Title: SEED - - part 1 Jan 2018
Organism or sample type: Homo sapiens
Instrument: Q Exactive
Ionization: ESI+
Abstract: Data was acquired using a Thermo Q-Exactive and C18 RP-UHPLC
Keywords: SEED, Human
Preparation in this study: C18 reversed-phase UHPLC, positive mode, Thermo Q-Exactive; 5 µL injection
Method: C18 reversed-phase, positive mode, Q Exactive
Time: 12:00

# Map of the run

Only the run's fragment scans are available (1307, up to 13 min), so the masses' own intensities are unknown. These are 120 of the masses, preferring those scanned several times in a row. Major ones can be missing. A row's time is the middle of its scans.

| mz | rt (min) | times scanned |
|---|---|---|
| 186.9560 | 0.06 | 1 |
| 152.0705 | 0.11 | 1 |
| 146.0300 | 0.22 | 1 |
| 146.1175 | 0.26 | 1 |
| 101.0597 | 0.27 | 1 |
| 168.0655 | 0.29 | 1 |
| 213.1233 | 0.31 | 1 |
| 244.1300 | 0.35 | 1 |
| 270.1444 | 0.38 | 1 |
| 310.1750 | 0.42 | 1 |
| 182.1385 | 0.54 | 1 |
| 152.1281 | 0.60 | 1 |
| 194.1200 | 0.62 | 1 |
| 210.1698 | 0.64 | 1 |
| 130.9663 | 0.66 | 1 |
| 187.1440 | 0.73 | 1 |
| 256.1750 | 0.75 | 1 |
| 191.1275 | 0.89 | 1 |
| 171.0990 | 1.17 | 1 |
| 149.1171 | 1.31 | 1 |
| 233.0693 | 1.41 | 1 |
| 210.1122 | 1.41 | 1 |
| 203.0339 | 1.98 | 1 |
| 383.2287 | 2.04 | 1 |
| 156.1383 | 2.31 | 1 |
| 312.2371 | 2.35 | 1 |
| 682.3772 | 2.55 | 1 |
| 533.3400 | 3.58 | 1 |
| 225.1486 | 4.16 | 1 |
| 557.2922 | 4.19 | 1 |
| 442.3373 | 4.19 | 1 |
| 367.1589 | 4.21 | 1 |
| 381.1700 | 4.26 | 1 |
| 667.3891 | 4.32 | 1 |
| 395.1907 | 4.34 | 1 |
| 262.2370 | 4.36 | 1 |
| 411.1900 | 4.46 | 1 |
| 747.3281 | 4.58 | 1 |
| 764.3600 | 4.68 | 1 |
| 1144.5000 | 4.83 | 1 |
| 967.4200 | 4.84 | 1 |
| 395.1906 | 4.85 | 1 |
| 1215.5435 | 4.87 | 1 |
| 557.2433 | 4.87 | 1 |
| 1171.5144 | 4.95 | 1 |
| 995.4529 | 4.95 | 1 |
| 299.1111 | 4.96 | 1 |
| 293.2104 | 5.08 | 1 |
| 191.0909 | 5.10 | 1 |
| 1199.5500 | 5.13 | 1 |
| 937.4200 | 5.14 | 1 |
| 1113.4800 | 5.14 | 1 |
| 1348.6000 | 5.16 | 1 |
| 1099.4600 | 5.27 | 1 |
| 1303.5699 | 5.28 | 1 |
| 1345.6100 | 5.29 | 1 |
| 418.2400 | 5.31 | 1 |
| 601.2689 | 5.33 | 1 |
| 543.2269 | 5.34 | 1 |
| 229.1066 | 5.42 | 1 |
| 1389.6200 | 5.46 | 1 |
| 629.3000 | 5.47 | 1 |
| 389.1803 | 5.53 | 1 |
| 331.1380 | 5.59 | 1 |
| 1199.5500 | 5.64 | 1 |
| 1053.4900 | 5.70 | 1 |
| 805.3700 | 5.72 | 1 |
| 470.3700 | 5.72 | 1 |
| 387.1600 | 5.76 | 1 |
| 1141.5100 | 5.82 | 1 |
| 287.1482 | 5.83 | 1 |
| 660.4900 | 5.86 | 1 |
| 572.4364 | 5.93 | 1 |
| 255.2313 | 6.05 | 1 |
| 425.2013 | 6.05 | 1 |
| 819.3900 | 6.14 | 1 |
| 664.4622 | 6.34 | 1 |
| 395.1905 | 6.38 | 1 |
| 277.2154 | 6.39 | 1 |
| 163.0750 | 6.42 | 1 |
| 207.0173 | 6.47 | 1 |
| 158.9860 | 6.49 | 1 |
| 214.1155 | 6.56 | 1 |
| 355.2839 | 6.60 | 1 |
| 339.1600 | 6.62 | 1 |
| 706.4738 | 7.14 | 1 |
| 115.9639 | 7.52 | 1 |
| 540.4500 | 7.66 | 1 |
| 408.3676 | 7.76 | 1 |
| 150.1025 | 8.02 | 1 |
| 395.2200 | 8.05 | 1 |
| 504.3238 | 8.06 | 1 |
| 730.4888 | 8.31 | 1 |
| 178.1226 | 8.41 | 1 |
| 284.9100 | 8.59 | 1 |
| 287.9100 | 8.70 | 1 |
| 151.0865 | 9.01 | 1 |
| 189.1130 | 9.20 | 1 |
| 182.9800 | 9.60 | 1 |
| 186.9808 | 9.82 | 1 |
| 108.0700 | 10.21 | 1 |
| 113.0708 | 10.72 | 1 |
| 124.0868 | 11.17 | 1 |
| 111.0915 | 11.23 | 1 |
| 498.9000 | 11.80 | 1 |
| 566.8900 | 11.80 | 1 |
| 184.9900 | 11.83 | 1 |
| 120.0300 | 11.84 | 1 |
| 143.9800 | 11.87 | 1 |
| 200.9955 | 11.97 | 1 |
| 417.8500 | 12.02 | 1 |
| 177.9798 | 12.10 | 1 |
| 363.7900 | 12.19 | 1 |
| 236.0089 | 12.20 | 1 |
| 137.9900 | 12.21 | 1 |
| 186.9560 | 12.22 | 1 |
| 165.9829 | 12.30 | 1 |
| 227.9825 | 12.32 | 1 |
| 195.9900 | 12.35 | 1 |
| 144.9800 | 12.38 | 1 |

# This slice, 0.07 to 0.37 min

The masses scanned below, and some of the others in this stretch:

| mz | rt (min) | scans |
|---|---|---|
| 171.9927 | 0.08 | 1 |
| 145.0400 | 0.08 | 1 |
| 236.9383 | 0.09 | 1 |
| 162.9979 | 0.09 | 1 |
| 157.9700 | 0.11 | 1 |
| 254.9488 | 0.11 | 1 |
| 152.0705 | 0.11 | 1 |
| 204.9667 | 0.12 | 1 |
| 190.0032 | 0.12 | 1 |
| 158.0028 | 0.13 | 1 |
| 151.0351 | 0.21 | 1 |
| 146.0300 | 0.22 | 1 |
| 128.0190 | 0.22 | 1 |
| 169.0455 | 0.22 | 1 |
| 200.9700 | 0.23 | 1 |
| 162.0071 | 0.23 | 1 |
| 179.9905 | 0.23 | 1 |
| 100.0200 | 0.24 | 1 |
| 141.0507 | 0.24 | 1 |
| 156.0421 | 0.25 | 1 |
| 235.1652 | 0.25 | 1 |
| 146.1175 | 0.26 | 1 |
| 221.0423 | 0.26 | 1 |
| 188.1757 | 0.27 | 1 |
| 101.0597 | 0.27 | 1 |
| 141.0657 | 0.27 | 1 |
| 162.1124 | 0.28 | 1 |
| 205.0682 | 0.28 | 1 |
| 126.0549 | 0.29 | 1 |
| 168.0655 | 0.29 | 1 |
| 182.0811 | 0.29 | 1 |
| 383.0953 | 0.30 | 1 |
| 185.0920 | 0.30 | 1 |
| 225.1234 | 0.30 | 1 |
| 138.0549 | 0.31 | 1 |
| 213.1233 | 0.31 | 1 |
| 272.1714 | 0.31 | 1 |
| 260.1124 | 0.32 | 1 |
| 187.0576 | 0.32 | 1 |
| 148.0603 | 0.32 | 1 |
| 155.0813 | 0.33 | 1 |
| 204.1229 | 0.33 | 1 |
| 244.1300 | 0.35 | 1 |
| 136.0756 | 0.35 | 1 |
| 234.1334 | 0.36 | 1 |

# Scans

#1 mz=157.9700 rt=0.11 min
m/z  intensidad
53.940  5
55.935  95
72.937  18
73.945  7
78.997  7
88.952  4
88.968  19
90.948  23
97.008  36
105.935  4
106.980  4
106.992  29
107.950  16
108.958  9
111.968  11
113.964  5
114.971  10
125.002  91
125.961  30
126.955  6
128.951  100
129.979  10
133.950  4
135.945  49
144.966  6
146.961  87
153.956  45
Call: Likely inorganic or metal-containing ion.

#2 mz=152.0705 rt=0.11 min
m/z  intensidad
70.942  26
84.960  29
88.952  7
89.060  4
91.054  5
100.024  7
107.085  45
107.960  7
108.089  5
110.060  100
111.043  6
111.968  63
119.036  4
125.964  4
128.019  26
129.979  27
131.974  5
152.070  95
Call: C8H10NO2+; most likely C8H9NO2 as [M+H]+. No structure assigned.

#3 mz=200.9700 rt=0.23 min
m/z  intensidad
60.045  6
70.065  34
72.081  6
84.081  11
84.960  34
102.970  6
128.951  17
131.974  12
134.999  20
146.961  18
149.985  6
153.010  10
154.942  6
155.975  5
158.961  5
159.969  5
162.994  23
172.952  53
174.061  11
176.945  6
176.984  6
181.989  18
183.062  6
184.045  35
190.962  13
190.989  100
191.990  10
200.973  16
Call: Unknown.

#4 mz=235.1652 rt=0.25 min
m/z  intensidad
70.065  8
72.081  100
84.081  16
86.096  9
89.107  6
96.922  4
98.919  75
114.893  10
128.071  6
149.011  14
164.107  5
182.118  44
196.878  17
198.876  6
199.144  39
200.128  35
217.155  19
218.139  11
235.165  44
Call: C10H23N2O4+; most likely C10H22N2O4 as [M+H]+. No structure assigned. Class: Organooxygen compounds.
Peak assignments:
70.065 C4H8N+ (loss of C6H15NO4)
72.081 C4H10N+ (loss of C6H13NO4)
84.081 C5H10N+ (loss of C5H13NO4)
86.096 C5H12N+ (loss of C5H11NO4)
89.107 C4H13N2+ (loss of C6H10O4)
128.071 C6H10NO2+
164.107 C10H14NO+
182.118 C10H16NO2+ (loss of 2 H2O + NH3)
199.144 C10H19N2O2+ (loss of 2 H2O)
200.128 C10H18NO3+ (loss of H2O + NH3)
217.155 C10H21N2O3+ (loss of H2O)
218.139 C10H20NO4+ (loss of NH3)
235.165 C10H23N2O4+ precursor
Chance of each structure for C10H22N2O4 [M+H]+:
CC(O)C(O)C(O)C(=O)CNCCCCN (in silico) 0.06
CC1OC(O)C(NCCCCN)C(O)C1O (in silico) 0.06
CC1OC(NCCCCN)C(O)C(O)C1O (in silico) 0.03
other 0.85

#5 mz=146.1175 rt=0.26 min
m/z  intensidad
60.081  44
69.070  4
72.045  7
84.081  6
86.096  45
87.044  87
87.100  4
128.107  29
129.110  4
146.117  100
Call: The ion is C7H16NO2+.
Peak assignments:
60.081 C3H10N+ (loss of C4H6O2)
69.070 C5H9+ (loss of C2H7NO2)
72.045 C3H6NO+ (loss of C4H10O)
84.081 C5H10N+ (loss of C2H6O2)
86.096 C5H12N+ (loss of C2H4O2)
87.044 C4H7O2+ (loss of C3H9N)
128.107 C7H14NO+ (loss of H2O)
146.117 C7H16NO2+ precursor

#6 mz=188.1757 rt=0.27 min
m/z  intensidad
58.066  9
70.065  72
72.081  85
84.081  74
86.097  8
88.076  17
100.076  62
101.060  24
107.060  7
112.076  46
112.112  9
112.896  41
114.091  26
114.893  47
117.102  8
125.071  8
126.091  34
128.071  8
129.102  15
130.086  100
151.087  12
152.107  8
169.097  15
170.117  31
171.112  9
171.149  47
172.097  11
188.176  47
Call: C9H22N3O+; most likely C9H21N3O as [M+H]+. No structure assigned.
Peak assignments:
58.066 C3H8N+ (loss of C6H14N2O)
70.065 C4H8N+ (loss of C5H14N2O)
72.081 C4H10N+ (loss of C5H12N2O)
84.081 C5H10N+ (loss of C4H12N2O)
86.097 C5H12N+ (loss of C4H10N2O)
88.076 C4H10NO+ (loss of C5H12N2)
100.076 C5H10NO+ (loss of C4H12N2)
112.112 C7H14N+ (loss of C2H8N2O)
114.091 C6H12NO+ (loss of C3H10N2)
117.102 C5H13N2O+ (loss of C4H9N)
129.102 C6H13N2O+ (loss of C3H9N)
171.149 C9H19N2O+ (loss of NH3)
188.176 C9H22N3O+ precursor

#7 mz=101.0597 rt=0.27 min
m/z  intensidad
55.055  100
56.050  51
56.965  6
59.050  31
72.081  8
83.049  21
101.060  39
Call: C5H9O2+; most likely C5H8O2 as [M+H]+. No structure assigned.
Peak assignments:
55.055 C4H7+ (loss of CH2O2)
59.050 C3H7O+ (loss of C2H2O)
83.049 C5H7O+ (loss of H2O)
101.060 C5H9O2+ precursor
Chance of each structure for C5H8O2 [M+H]+:
5-valerolactone, O=C1CCCCO1 0.49
4-pentenoic acid, C=CCCC(=O)O 0.05
Gamma-Valerolactone, CC1CCC(=O)O1 0.05
Glutaraldehyde, O=CCCCC=O 0.03
other 0.38

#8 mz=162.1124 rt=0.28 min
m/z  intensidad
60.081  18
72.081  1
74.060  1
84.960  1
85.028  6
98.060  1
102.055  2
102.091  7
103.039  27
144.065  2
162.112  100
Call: The ion is C7H16NO3+.
Peak assignments:
60.081 C3H10N+ (loss of C4H6O3)
72.081 C4H10N+ (loss of C3H6O3)
74.060 C3H8NO+ (loss of C4H8O2)
85.028 C4H5O2+
98.060 C5H8NO+
102.055 C4H8NO2+ (loss of C3H8O)
102.091 C5H12NO+ (loss of C2H4O2)
103.039 C4H7O3+ (loss of C3H9N)
162.112 C7H16NO3+ precursor

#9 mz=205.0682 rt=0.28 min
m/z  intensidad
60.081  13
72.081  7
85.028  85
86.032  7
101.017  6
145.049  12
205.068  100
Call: [M+Na]+ of C6H14O6; probably Mannitol, OCC(O)C(O)C(O)C(O)CO or a near isomer.
Peak assignments:
85.028 C4H5O2+
145.049 C6H9O4+
205.068 C6H14NaO6+ precursor

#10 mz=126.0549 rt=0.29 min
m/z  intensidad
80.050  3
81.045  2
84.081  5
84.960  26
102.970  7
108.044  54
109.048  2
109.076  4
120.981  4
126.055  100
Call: C6H8NO2+; most likely C6H7NO2 as [M+H]+. No structure assigned.
Peak assignments:
80.050 C5H6N+ (loss of CH2O2)
108.044 C6H6NO+ (loss of H2O)
126.055 C6H8NO2+ precursor
Chance of each structure for C6H7NO2 [M+H]+:
4-Aminocatechol, Nc1ccc(O)c(O)c1 0.08
4-aminobenzene-1,3-diol, Nc1ccc(O)cc1O 0.06
other 0.86

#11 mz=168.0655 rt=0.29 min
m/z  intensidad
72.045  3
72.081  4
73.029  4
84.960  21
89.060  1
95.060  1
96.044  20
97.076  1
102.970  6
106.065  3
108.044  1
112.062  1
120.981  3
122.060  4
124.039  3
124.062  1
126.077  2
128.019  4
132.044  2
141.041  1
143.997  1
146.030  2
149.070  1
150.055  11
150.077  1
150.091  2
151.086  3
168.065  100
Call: Ion formula probably C8H10NO3+.
Peak assignments:
72.045 C3H6NO+ (loss of C5H4O2)
73.029 C3H5O2+ (loss of C5H5NO)
96.044 C5H6NO+ (loss of C3H4O2)
106.065 C7H8N+ (loss of CH2O3)
108.044 C6H6NO+ (loss of C2H4O2)
122.060 C7H8NO+ (loss of CH2O2)
124.039 C6H6NO2+ (loss of C2H4O)
132.044 C8H6NO+ (loss of 2 H2O)
150.055 C8H8NO2+ (loss of H2O)
168.065 C8H10NO3+ precursor

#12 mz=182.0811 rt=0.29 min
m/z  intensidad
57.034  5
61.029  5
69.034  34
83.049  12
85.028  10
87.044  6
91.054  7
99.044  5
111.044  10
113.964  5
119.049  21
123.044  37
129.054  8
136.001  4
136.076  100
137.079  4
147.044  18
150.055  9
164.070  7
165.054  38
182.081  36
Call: Level 3: C9H11NO3 | [M+H]+ | Tyrosine or isomer | NC(Cc1ccc(O)cc1)C(=O)O. Class: Organic acids and derivatives > Carboxylic acids and derivatives.
Peak assignments:
91.054 C7H7+ (loss of C2H5NO3)
119.049 C8H7O+ (loss of CH5NO2)
123.044 C7H7O2+ (loss of C2H5NO)
136.076 C8H10NO+ (loss of CH2O2)
147.044 C9H7O2+ (loss of H2O + NH3)
165.054 C9H9O3+ (loss of NH3)
182.081 C9H12NO3+ precursor

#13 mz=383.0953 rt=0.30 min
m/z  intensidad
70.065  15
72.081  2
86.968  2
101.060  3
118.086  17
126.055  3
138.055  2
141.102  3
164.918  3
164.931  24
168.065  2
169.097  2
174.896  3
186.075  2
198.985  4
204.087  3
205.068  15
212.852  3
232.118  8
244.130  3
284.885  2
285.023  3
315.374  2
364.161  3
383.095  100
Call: Fragments with one fitting formula: 141.102 C7H13N2O+, 138.055 C7H8NO2+, 118.086 C5H12NO2+, 101.060 C5H9O2+, 72.081 C4H10N+, 70.065 C4H8N+. Often a marker: 70.065 (proline immonium); isomers are possible.

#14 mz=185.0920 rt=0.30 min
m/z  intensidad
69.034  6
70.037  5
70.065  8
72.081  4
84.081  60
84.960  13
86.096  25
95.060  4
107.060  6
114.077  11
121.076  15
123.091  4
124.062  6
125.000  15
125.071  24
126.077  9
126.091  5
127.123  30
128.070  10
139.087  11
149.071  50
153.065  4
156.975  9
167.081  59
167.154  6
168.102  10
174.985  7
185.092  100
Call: The ion is C8H13N2O3+.
Peak assignments:
69.034 C4H5O+ (loss of C4H8N2O2)
70.065 C4H8N+ (loss of C4H5NO3)
72.081 C4H10N+ (loss of C4H3NO3)
84.081 C5H10N+ (loss of C3H3NO3)
86.096 C5H12N+ (loss of C3HNO3)
95.060 C5H7N2+ (loss of C3H6O3)
107.060 C6H7N2+ (loss of C2H6O3)
121.076 C7H9N2+ (loss of CH2O2 + H2O)
123.091 C7H11N2+ (loss of CH2O3)
125.071 C6H9N2O+ (loss of C2H4O2)
126.091 C7H12NO+ (loss of CHNO2)
128.070 C6H10NO2+ (loss of C2H3NO)
139.087 C7H11N2O+ (loss of CH2O2)
149.071 C8H9N2O+ (loss of 2 H2O)
153.065 C7H9N2O2+ (loss of CH4O)
167.081 C8H11N2O2+ (loss of H2O)
185.092 C8H13N2O3+ precursor

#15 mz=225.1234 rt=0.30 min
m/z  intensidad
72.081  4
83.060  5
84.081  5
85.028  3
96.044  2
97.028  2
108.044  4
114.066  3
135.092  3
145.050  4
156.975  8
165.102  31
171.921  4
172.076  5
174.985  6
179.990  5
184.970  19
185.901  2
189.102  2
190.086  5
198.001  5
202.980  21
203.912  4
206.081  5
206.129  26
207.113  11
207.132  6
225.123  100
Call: The ion is C11H17N2O3+. A better scan would help confirm this.

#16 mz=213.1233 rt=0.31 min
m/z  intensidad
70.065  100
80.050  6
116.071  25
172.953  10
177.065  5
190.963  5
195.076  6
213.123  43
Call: C10H17N2O3+; most likely C10H16N2O3 as [M+H]+. No structure assigned. Class: Carboxylic acids and derivatives.
Peak assignments:
70.065 C4H8N+ (loss of C6H9NO3)
80.050 C5H6N+ (loss of C5H11NO3)
116.071 C5H10NO2+ (loss of C5H7NO)
213.123 C10H17N2O3+ precursor
Chance of each structure for C10H16N2O3 [M+H]+:
Pro-Pro, O=C(O)C1CCCN1C(=O)C1CCCN1 0.54
other 0.46

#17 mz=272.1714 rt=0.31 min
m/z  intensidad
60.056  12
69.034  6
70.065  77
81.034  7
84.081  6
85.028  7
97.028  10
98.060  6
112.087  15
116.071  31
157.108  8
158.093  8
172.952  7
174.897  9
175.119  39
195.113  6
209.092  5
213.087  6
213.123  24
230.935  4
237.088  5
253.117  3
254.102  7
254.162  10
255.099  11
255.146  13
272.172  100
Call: Formula C11H21N5O3, ion [M+H]+. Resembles Prolylarginine (C(CCC(NC(=O)C1CCCN1)C(=O)O)NC(=N)N) but not peak for peak; possibly an isomer. Compound class: Carboxylic acids and derivatives.
Peak assignments:
70.065 C4H8N+
84.081 C5H10N+ (loss of C6H12N4O3)
98.060 C5H8NO+ (loss of C6H14N4O2)
112.087 C5H10N3+ (loss of C6H12N2O3)
116.071 C5H10NO2+ (loss of C6H12N4O)
157.108 C6H13N4O+ (loss of C5H9NO2)
158.093 C6H12N3O2+ (loss of C5H10N2O)
175.119 C6H15N4O2+ (loss of C5H7NO)
195.113 C10H15N2O2+ (loss of CH7N3O)
213.123 C10H17N2O3+ (loss of CH5N3)
254.162 C11H20N5O2+ (loss of H2O)
255.146 C11H19N4O3+ (loss of NH3)
272.172 C11H22N5O3+ precursor

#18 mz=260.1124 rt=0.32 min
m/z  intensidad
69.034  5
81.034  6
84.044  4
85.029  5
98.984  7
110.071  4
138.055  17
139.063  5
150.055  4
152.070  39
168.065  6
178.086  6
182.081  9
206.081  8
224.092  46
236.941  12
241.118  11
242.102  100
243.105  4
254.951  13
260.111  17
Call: C11H18NO6+; most likely C11H17NO6 as [M+H]+. No structure assigned.
Peak assignments:
69.034 C4H5O+ (loss of C7H13NO5)
81.034 C5H5O+ (loss of C6H13NO5)
84.044 C4H6NO+ (loss of C7H12O5)
85.029 C4H5O2+ (loss of C7H13NO4)
138.055 C7H8NO2+ (loss of C4H10O4)
150.055 C8H8NO2+
152.070 C8H10NO2+ (loss of C3H8O4)
168.065 C8H10NO3+ (loss of C3H8O3)
178.086 C10H12NO2+
182.081 C9H12NO3+ (loss of C2H6O3)
206.081 C11H12NO3+ (loss of 3 H2O)
224.092 C11H14NO4+ (loss of 2 H2O)
242.102 C11H16NO5+ (loss of H2O)
260.111 C11H18NO6+ precursor

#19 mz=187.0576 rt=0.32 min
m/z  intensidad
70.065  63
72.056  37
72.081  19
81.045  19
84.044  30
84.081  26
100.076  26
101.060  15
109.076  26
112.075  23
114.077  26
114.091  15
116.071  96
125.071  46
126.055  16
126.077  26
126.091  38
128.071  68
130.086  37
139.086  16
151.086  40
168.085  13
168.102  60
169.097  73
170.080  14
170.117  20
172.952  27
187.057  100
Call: Fragments with one fitting formula: 101.060 C5H9O2+, 84.044 C4H6NO+, 81.045 C4H5N2+. Often a marker: 84.044 (glutamate or glutamine fragment); isomers are possible.

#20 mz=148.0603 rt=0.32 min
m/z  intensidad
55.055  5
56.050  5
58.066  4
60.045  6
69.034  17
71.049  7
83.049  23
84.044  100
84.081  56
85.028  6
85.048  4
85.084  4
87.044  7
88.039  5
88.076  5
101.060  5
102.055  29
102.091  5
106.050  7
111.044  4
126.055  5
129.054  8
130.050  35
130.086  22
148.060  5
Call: [M+H]+ of C5H9NO4: glutamic acid, NC(CCC(=O)O)C(=O)O. Class: Carboxylic acids and derivatives.
Peak assignments:
55.055 C4H7+ (loss of CH3NO4)
56.050 C3H6N+ (loss of C2H4O4)
58.066 C3H8N+ (loss of C2H2O4)
60.045 C2H6NO+ (loss of C3H4O3)
69.034 C4H5O+ (loss of CH5NO3)
71.049 C4H7O+ (loss of CH3NO3)
84.044 C4H6NO+ (loss of CH2O2 + H2O)
85.028 C4H5O2+ (loss of CH5NO2)
87.044 C4H7O2+ (loss of CH3NO2)
88.039 C3H6NO2+ (loss of C2H4O2)
102.055 C4H8NO2+ (loss of CH2O2)
106.050 C3H8NO3+ (loss of C2H2O)
130.050 C5H8NO3+ (loss of H2O)
148.060 C5H10NO4+ precursor
Chance of each structure for C5H9NO4 [M+H]+:
glutamic acid, NC(CCC(=O)O)C(=O)O 0.92
other 0.08

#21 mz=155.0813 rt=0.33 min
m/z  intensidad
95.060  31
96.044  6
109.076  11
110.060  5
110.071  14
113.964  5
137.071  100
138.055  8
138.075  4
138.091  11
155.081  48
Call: The ion is C7H11N2O2+.
Peak assignments:
95.060 C5H7N2+ (loss of C2H4O2)
96.044 C5H6NO+ (loss of C2H5NO)
109.076 C6H9N2+ (loss of CH2O2)
110.060 C6H8NO+ (loss of CH3NO)
137.071 C7H9N2O+ (loss of H2O)
138.055 C7H8NO2+ (loss of NH3)
155.081 C7H11N2O2+ precursor

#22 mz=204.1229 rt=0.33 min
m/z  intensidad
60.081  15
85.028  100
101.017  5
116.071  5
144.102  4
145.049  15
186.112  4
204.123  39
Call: The ion is C9H18NO4+.
Peak assignments:
60.081 C3H10N+ (loss of C6H8O4)
85.028 C4H5O2+ (loss of C5H13NO2)
116.071 C5H10NO2+ (loss of C4H8O2)
144.102 C7H14NO2+ (loss of C2H4O2)
145.049 C6H9O4+ (loss of C3H9N)
186.112 C9H16NO3+ (loss of H2O)
204.123 C9H18NO4+ precursor

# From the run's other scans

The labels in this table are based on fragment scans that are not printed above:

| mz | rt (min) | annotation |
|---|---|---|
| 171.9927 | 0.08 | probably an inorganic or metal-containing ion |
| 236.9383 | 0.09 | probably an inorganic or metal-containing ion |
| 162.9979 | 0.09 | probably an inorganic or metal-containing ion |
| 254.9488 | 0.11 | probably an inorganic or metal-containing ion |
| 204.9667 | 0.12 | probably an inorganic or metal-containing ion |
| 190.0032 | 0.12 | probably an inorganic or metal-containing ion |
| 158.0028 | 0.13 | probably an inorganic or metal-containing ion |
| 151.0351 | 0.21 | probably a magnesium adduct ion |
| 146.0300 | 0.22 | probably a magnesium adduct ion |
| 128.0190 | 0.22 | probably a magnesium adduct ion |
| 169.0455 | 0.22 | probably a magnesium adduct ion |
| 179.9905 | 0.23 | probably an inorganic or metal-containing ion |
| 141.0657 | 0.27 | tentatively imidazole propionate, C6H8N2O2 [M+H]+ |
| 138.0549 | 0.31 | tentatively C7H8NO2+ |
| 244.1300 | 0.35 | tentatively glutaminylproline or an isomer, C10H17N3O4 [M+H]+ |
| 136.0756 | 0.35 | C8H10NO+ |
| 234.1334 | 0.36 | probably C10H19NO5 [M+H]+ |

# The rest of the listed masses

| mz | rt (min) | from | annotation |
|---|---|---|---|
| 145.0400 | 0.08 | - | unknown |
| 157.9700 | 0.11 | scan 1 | probably an inorganic or metal-containing ion |
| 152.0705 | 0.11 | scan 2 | probably C8H9NO2 [M+H]+ |
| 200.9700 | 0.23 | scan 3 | unknown |
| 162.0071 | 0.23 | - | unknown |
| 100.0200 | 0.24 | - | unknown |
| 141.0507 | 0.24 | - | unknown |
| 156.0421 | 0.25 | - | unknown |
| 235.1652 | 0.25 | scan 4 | probably C10H22N2O4 [M+H]+ |
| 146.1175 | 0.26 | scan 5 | C7H16NO2+ |
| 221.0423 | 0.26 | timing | probably [M+K]+ of the molecule that gives 205.0682 (likely Mannitol or an isomer) |
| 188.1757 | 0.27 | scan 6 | probably C9H21N3O [M+H]+ |
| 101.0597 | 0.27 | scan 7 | probably C5H8O2 [M+H]+ |
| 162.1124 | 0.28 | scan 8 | C7H16NO3+ |
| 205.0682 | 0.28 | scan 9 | likely Mannitol or an isomer, C6H14O6 [M+Na]+ |
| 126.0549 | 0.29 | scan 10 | probably C6H7NO2 [M+H]+ |
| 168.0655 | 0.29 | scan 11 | tentatively C8H10NO3+ |
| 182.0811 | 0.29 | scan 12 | tentatively Tyrosine or an isomer, C9H11NO3 [M+H]+ |
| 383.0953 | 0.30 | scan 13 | unknown |
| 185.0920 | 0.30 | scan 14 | C8H13N2O3+ |
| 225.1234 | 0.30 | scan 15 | probably C11H17N2O3+ |
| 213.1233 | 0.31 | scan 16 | probably C10H16N2O3 [M+H]+ |
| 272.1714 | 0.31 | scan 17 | tentatively Prolylarginine or an isomer, C11H21N5O3 [M+H]+ |
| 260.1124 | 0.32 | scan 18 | probably C11H17NO6 [M+H]+ |
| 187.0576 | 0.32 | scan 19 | unknown |
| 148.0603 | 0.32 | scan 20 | glutamic acid, C5H9NO4 [M+H]+ |
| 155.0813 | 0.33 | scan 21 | C7H11N2O2+ |
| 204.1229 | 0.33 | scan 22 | C9H18NO4+ |

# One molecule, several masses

- At 0.28 min, 2 masses probably come from one molecule, likely Mannitol or an isomer (C6H14O6): 205.0682 [M+Na]+ and 221.0423 [M+K]+.